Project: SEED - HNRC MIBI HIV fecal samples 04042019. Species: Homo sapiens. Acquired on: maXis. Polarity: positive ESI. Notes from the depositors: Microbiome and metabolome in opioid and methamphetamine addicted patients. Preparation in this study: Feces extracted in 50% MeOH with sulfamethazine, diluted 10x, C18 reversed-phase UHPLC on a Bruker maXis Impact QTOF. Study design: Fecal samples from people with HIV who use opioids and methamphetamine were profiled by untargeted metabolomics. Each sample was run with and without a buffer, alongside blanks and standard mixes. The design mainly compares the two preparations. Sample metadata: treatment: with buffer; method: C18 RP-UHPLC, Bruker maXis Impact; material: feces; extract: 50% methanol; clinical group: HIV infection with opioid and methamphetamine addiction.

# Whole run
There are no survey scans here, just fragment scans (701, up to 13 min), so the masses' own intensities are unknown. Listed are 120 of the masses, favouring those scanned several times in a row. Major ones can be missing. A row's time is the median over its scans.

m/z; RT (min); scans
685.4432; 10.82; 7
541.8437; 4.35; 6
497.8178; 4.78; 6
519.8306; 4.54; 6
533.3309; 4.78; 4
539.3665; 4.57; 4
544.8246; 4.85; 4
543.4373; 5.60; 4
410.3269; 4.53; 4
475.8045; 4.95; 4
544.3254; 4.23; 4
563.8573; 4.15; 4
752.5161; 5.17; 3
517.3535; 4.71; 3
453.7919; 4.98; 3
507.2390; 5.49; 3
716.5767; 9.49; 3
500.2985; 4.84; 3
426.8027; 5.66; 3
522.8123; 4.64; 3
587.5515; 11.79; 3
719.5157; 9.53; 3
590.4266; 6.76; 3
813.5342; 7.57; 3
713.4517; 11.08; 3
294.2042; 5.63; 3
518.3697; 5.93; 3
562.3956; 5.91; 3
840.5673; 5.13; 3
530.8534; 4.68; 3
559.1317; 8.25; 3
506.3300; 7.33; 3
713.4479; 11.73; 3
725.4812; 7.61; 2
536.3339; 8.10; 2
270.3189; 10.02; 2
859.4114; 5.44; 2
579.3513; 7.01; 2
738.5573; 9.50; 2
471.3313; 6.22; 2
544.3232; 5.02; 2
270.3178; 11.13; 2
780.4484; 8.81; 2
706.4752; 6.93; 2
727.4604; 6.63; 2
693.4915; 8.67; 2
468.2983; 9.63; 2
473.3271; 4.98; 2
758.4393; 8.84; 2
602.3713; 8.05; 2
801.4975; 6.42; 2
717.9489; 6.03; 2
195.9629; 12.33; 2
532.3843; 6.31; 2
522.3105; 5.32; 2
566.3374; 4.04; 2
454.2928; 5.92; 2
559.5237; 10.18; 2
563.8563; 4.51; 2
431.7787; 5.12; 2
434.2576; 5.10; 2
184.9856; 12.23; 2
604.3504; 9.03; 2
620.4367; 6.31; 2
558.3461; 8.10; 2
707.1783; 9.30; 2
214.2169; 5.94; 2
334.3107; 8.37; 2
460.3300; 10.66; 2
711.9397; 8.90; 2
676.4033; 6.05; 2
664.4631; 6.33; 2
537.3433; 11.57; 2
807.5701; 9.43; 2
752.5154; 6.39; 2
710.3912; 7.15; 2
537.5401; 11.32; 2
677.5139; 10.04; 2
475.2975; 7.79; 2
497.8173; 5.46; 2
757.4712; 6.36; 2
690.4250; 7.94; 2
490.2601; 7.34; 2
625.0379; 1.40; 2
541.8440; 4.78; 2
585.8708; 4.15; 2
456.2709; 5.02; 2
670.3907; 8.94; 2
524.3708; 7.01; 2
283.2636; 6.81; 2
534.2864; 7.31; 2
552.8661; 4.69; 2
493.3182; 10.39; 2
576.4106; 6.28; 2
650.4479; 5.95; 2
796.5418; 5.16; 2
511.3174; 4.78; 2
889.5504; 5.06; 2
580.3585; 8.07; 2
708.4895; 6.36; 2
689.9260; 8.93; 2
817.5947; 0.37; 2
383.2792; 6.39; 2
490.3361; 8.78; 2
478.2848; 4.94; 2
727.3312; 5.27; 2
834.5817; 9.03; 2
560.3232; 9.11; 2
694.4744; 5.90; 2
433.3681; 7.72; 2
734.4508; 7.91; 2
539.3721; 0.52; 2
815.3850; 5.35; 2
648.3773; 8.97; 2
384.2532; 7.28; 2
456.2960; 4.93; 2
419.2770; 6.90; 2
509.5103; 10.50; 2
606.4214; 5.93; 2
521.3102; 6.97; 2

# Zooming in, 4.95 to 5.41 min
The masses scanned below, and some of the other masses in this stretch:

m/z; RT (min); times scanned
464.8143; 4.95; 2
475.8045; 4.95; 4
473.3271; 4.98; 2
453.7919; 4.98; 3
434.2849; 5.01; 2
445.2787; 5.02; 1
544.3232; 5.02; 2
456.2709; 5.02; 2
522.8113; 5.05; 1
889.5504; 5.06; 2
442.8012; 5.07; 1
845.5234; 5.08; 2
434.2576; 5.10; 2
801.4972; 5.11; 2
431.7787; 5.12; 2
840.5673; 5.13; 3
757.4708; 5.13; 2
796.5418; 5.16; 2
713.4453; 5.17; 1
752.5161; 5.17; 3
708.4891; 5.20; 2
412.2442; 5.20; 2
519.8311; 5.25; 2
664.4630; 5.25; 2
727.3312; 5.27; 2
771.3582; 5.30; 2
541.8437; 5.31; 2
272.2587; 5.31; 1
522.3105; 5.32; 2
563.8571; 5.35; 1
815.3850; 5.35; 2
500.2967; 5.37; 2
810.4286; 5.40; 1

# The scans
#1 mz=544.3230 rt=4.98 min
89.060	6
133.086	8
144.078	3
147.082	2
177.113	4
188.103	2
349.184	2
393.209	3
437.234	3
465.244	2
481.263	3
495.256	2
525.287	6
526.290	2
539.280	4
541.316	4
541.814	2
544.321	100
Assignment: By mass alone: 89.060 C4H9O2+.

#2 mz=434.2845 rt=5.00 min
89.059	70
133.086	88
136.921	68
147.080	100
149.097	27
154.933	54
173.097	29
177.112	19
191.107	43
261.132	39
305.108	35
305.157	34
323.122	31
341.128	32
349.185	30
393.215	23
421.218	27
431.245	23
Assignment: By mass alone: 89.059 C4H9O2+.

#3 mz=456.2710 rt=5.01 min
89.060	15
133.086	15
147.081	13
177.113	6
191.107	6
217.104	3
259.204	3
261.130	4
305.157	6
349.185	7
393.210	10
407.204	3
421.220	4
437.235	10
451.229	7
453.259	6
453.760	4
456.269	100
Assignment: By mass alone: 89.060 C4H9O2+.

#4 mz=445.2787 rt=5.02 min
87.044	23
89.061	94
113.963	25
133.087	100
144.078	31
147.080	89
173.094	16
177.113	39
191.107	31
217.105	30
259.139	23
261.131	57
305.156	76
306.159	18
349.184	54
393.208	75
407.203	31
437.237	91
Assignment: By mass alone: 89.061 C4H9O2+, 87.044 C4H7O2+.

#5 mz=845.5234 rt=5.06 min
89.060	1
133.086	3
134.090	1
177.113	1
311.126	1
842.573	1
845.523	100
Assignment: [M+Na]+ of C42H78O15; best candidate, uncertain: Triton X-100.14, CC(C)(C)CC(C)(C)c1ccc(OCCOCCOCCOCCOCCOCCOCCOCCOCCOCCOCCOCCOCCOCCO)cc1. This ion alone may not settle the call.
Annotated peaks:
89.060 C4H9O2+
177.113 C8H17O4+
845.523 precursor

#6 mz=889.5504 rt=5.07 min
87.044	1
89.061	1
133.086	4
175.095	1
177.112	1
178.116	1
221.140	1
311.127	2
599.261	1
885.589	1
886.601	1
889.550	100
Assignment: By mass alone: 89.061 C4H9O2+, 87.044 C4H7O2+.

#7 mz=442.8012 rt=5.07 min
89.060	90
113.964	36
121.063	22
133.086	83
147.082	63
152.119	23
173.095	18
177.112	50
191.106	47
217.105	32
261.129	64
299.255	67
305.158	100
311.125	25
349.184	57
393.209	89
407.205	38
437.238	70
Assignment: By mass alone: 89.060 C4H9O2+.

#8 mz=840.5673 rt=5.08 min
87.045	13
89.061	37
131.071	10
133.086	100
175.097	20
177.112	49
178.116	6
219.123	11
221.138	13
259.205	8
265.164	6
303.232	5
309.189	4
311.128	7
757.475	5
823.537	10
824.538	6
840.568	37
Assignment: Elutes with scan 5, and the two masses fit one molecule, C42H78O15, as [M+Na]+ there and [M+NH4]+ here. [M+NH4]+ of C42H78O15; best candidate, uncertain: Triton X-100.14, CC(C)(C)CC(C)(C)c1ccc(OCCOCCOCCOCCOCCOCCOCCOCCOCCOCCOCCOCCOCCOCCO)cc1.
Ranked candidates for C42H78O15 [M+NH4]+:
Triton X-100.14, CC(C)(C)CC(C)(C)c1ccc(OCCOCCOCCOCCOCCOCCOCCOCCOCCOCCOCCOCCOCCOCCO)cc1 0.55
CCCCCCCCc1ccc(OCCOCCOCCOCCOCCOCCOCCOCCOCCOCCOCCOCCOCCOCCO)cc1 0.12
none of these 0.33
Annotated peaks:
87.045 C4H7O2+
89.061 C4H9O2+
131.071 C6H11O3+
175.097 C8H15O4+
177.112 C8H17O4+
219.123 C10H19O5+
221.138 C10H21O5+
259.205 C18H27O+
265.164 C12H25O6+
303.232 C20H31O2+
311.128 C19H19O4+
823.537 C42H79O15+ loss of NH3
824.538 C41H78NO15+ loss of CH4
840.568 precursor

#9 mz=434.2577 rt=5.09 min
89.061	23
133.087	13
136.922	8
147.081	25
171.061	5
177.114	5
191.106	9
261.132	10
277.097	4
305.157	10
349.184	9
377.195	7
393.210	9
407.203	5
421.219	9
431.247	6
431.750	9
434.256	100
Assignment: Formula candidates: C21H40NO6S+ 0.13. By mass alone: 89.061 C4H9O2+.

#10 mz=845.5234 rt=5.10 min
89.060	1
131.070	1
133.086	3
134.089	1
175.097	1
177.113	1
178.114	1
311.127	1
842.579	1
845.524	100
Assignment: [M+Na]+ of C42H78O15; best candidate, uncertain: Triton X-100.14, CC(C)(C)CC(C)(C)c1ccc(OCCOCCOCCOCCOCCOCCOCCOCCOCCOCCOCCOCCOCCOCCO)cc1. This ion alone may not settle the call.
Annotated peaks:
89.060 C4H9O2+
131.070 C6H11O3+
175.097 C8H15O4+
177.113 C8H17O4+
845.524 precursor

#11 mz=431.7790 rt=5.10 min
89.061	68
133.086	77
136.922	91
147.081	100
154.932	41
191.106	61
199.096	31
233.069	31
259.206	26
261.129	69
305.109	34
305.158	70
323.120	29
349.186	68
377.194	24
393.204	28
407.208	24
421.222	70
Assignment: By mass alone: 89.061 C4H9O2+.

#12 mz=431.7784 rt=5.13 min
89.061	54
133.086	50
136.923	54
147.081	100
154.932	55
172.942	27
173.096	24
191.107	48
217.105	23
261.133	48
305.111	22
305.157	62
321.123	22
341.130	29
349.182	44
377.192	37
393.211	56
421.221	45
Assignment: By mass alone: 89.061 C4H9O2+.

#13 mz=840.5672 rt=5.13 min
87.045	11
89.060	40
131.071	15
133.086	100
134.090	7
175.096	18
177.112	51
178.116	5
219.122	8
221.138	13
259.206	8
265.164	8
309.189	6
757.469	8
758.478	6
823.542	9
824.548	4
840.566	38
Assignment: Elutes with scan 5, and the two masses fit one molecule, C42H78O15, as [M+Na]+ there and [M+NH4]+ here. [M+NH4]+ of C42H78O15; best candidate, uncertain: Triton X-100.14, CC(C)(C)CC(C)(C)c1ccc(OCCOCCOCCOCCOCCOCCOCCOCCOCCOCCOCCOCCOCCOCCO)cc1.
Ranked candidates for C42H78O15 [M+NH4]+:
Triton X-100.14, CC(C)(C)CC(C)(C)c1ccc(OCCOCCOCCOCCOCCOCCOCCOCCOCCOCCOCCOCCOCCOCCO)cc1 0.55
CCCCCCCCc1ccc(OCCOCCOCCOCCOCCOCCOCCOCCOCCOCCOCCOCCOCCOCCO)cc1 0.12
none of these 0.33
Annotated peaks:
87.045 C4H7O2+
89.060 C4H9O2+
131.071 C6H11O3+
175.096 C8H15O4+
177.112 C8H17O4+
219.122 C10H19O5+
221.138 C10H21O5+
259.206 C18H27O+
265.164 C12H25O6+
309.189 C14H29O7+
823.542 C42H79O15+ loss of NH3
840.566 precursor

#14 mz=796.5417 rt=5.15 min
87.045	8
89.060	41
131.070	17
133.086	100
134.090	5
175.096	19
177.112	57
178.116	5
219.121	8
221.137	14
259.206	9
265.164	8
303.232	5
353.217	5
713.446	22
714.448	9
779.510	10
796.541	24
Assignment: Tentative composition C40H78NO14+.
Ranked candidates for C40H74O14 [M+NH4]+:
CCCCCCCCc1ccc(OCCOCCOCCOCCOCCOCCOCCOCCOCCOCCOCCOCCOCCO)cc1 0.10
Triton X-100.13, CC(C)(C)CC(C)(C)c1ccc(OCCOCCOCCOCCOCCOCCOCCOCCOCCOCCOCCOCCOCCO)cc1 0.07
none of these 0.83
Annotated peaks:
87.045 C4H7O2+
89.060 C4H9O2+
131.070 C6H11O3+
175.096 C8H15O4+
177.112 C8H17O4+
219.121 C10H19O5+
221.137 C10H21O5+
259.206 C18H27O+
265.164 C12H25O6+
303.232 C20H31O2+
353.217 C16H33O8+
796.541 precursor

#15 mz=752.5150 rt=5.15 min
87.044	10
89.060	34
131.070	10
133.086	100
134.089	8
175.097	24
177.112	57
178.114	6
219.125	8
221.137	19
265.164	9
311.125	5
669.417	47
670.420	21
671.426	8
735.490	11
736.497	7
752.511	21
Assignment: Tentative composition C38H74NO13+. This spectrum alone may not be enough to confirm it.
Ranked candidates for C38H70O13 [M+NH4]+:
CC(C)(C)CC(C)(C)c1ccc(OCCOCCOCCOCCOCCOCCOCCOCCOCCOCCOCCOCCO)cc1 0.28
CCCCCCCCc1ccc(OCCOCCOCCOCCOCCOCCOCCOCCOCCOCCOCCOCCO)cc1 0.08
none of these 0.64
Annotated peaks:
87.044 C4H7O2+
89.060 C4H9O2+
131.070 C6H11O3+
175.097 C8H15O4+
177.112 C8H17O4+
221.137 C10H21O5+
265.164 C12H25O6+
735.490 C38H71O13+ loss of NH3
752.511 precursor

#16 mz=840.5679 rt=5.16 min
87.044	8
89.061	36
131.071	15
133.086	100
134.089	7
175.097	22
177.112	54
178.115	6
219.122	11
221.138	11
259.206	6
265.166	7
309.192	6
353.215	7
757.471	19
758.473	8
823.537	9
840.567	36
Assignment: Elutes with scan 5, and the two masses fit one molecule, C42H78O15, as [M+Na]+ there and [M+NH4]+ here. So this ion is probably C42H82NO15+.
Annotated peaks:
87.044 C4H7O2+
89.061 C4H9O2+
131.071 C6H11O3+
175.097 C8H15O4+
177.112 C8H17O4+
219.122 C10H19O5+
221.138 C10H21O5+
259.206 C18H27O+
265.166 C12H25O6+
309.192 C14H29O7+
823.537 C42H79O15+ loss of NH3
840.567 precursor

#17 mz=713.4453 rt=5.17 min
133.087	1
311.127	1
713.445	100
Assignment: Likely formula C36H66O12 ([M+Na]+, ion C36H66NaO12+). This ion alone may not settle the call.

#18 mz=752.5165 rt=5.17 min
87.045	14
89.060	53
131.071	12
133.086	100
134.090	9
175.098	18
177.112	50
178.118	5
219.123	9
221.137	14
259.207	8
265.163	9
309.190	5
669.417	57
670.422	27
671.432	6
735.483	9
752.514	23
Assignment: Tentative composition C38H74NO13+. This spectrum alone may not be enough to confirm it.
Ranked candidates for C38H70O13 [M+NH4]+:
CC(C)(C)CC(C)(C)c1ccc(OCCOCCOCCOCCOCCOCCOCCOCCOCCOCCOCCOCCO)cc1 0.32
CCCCCCCCc1ccc(OCCOCCOCCOCCOCCOCCOCCOCCOCCOCCOCCOCCO)cc1 0.09
none of these 0.59
Annotated peaks:
87.045 C4H7O2+
89.060 C4H9O2+
131.071 C6H11O3+
175.098 C8H15O4+
177.112 C8H17O4+
219.123 C10H19O5+
221.137 C10H21O5+
259.207 C18H27O+
265.163 C12H25O6+
309.190 C14H29O7+
752.514 precursor

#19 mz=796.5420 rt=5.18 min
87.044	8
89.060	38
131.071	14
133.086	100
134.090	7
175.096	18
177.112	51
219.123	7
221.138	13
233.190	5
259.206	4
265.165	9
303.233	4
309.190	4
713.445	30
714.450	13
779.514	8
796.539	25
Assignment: Tentative composition C40H78NO14+.
Ranked candidates for C40H74O14 [M+NH4]+:
Triton X-100.13, CC(C)(C)CC(C)(C)c1ccc(OCCOCCOCCOCCOCCOCCOCCOCCOCCOCCOCCOCCOCCO)cc1 0.13
CCCCCCCCc1ccc(OCCOCCOCCOCCOCCOCCOCCOCCOCCOCCOCCOCCOCCO)cc1 0.07
none of these 0.80
Annotated peaks:
87.044 C4H7O2+
89.060 C4H9O2+
131.071 C6H11O3+
175.096 C8H15O4+
177.112 C8H17O4+
219.123 C10H19O5+
221.138 C10H21O5+
233.190 C16H25O+
259.206 C18H27O+
265.165 C12H25O6+
303.233 C20H31O2+
309.190 C14H29O7+
779.514 C40H75O14+ loss of NH3
796.539 precursor

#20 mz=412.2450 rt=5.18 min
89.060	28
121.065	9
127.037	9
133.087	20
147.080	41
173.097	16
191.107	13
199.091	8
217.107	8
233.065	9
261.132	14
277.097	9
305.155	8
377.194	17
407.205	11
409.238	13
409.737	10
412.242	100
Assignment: By mass alone: 89.060 C4H9O2+.

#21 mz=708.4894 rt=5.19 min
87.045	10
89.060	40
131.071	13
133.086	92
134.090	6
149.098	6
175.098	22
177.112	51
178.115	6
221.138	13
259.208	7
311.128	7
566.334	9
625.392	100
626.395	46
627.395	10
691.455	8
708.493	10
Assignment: Comes out with scan 17, and together they fit one molecule, C36H66O12, as [M+Na]+ there and [M+NH4]+ here. That would make the ion C36H70NO12+.
Ranked candidates for C36H66O12 [M+NH4]+:
Octoxynol-11, CC(C)(C)CC(C)(C)c1ccc(OCCOCCOCCOCCOCCOCCOCCOCCOCCOCCOCCO)cc1 0.39
CCCCCCCCc1ccc(OCCOCCOCCOCCOCCOCCOCCOCCOCCOCCOCCO)cc1 0.05
none of these 0.56
Annotated peaks:
87.045 C4H7O2+
89.060 C4H9O2+
131.071 C6H11O3+
175.098 C8H15O4+
177.112 C8H17O4+
221.138 C10H21O5+
259.208 C18H27O+
311.128 C19H19O4+
708.493 precursor

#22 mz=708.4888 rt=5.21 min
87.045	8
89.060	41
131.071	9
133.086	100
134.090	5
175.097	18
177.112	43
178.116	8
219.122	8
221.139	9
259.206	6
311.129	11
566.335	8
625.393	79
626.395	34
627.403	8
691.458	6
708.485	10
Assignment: Comes out with scan 17, and together they fit one molecule, C36H66O12, as [M+Na]+ there and [M+NH4]+ here. The ion is then C36H70NO12+.
Ranked candidates for C36H66O12 [M+NH4]+:
Octoxynol-11, CC(C)(C)CC(C)(C)c1ccc(OCCOCCOCCOCCOCCOCCOCCOCCOCCOCCOCCO)cc1 0.39
CCCCCCCCc1ccc(OCCOCCOCCOCCOCCOCCOCCOCCOCCOCCOCCO)cc1 0.05
none of these 0.56
Annotated peaks:
87.045 C4H7O2+
89.060 C4H9O2+
131.071 C6H11O3+
175.097 C8H15O4+
177.112 C8H17O4+
219.122 C10H19O5+
221.139 C10H21O5+
259.206 C18H27O+
311.129 C19H19O4+
708.485 precursor

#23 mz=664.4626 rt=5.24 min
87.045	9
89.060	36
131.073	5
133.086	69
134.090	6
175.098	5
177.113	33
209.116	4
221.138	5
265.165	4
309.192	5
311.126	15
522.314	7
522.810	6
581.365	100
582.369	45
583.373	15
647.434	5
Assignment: By mass alone: 89.060 C4H9O2+, 87.045 C4H7O2+.

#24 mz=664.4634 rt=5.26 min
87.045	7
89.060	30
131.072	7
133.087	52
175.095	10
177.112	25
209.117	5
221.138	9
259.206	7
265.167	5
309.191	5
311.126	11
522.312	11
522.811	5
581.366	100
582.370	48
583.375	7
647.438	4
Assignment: Tentative composition C34H66NO11+. This spectrum alone may not be enough to confirm it. Some main peaks are unassigned, so the spectrum may be mixed.

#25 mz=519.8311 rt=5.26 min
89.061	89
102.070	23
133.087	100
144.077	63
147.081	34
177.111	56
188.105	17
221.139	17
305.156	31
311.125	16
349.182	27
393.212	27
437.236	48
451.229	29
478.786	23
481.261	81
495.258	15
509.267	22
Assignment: By mass alone: 89.061 C4H9O2+.

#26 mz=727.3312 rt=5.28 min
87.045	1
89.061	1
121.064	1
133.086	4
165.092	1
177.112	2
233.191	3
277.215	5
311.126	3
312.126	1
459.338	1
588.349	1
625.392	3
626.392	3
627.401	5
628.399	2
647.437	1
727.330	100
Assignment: By mass alone: 89.061 C4H9O2+, 87.045 C4H7O2+.

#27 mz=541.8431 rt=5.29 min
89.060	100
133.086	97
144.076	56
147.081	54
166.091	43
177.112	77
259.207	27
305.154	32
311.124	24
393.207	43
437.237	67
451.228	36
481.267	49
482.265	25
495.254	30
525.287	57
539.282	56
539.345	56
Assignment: By mass alone: 144.076 C5H10N3O2+, 89.060 C4H9O2+.

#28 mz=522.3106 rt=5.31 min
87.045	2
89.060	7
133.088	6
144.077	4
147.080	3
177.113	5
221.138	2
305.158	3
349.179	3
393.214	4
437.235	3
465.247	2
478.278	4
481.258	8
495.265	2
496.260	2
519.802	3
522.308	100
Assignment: By mass alone: 89.060 C4H9O2+, 87.045 C4H7O2+.

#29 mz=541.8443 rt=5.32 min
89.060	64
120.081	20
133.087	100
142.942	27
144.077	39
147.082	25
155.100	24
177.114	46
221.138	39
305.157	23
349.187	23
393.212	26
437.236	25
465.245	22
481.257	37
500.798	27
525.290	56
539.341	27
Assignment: By mass alone: 120.081 C8H10N+, 89.060 C4H9O2+.

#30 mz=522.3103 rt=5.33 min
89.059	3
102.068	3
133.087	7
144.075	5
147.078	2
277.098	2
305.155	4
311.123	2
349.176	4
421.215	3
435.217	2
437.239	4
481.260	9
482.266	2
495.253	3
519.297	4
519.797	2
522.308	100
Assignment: By mass alone: 89.059 C4H9O2+.

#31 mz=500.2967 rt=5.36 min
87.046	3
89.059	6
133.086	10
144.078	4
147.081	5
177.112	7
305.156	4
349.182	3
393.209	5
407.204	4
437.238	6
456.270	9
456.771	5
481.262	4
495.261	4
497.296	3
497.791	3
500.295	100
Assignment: By mass alone: 89.059 C4H9O2+, 87.046 C4H7O2+.

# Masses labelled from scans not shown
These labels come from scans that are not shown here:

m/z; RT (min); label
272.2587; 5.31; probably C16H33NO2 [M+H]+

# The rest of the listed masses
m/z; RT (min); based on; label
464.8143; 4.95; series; probably an ethoxylated polymer, in a series with steps of C2H4O
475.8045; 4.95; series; probably an ethoxylated polymer, in a series with steps of C2H4O
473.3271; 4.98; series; probably an ethoxylated polymer, in a series with steps of C2H4O
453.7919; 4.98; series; probably an ethoxylated polymer, in a series with steps of C2H4O
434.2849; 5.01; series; probably an ethoxylated polymer, in a series with steps of C2H4O
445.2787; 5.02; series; probably an ethoxylated polymer, in a series with steps of C2H4O
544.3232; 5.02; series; probably an ethoxylated polymer, in a series with steps of C2H4O
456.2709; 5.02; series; probably an ethoxylated polymer, in a series with steps of C2H4O
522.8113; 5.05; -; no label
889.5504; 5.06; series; probably an ethoxylated polymer, in a series with steps of C2H4O
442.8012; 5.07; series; probably an ethoxylated polymer, in a series with steps of C2H4O
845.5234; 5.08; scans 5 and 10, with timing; probably [M+Na]+ of the molecule that gives 840.5673 (tentatively Triton X-100.14), usually a lab contaminant
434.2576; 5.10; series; probably an ethoxylated polymer, in a series with steps of C2H4O
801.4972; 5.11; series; probably an ethoxylated polymer, in a series with steps of C2H4O
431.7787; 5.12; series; probably an ethoxylated polymer, in a series with steps of C2H4O
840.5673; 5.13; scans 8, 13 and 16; tentatively Triton X-100.14, C42H78O15 [M+NH4]+, usually a lab contaminant
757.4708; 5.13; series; probably an ethoxylated polymer, in a series with steps of C2H4O
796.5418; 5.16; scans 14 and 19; tentatively C40H78NO14+
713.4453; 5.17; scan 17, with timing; probably [M+Na]+ of the molecule that gives 708.4891 (C36H66O12)
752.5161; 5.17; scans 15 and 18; tentatively C38H74NO13+
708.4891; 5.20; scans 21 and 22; probably C36H66O12 [M+NH4]+
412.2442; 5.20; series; probably an ethoxylated polymer, in a series with steps of C2H4O
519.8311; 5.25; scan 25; no label
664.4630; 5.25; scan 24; tentatively C34H66NO11+ (the spectrum may be mixed)
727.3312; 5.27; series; probably an ethoxylated polymer, in a series with steps of C2H4O
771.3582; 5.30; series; probably an ethoxylated polymer, in a series with steps of C2H4O
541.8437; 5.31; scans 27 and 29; no label
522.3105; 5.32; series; probably an ethoxylated polymer, in a series with steps of C2H4O
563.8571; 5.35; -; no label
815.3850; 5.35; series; probably an ethoxylated polymer, in a series with steps of C2H4O
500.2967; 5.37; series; probably an ethoxylated polymer, in a series with steps of C2H4O
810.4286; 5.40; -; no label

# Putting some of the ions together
- At 5.13 min, 2 masses probably come from one molecule, tentatively Triton X-100.14 (C42H78O15), usually a lab contaminant: 840.5673 [M+NH4]+ and 845.5234 [M+Na]+.
- At 5.20 min, 2 masses probably come from one molecule, C36H66O12: 708.4891 [M+NH4]+ and 713.4453 [M+Na]+.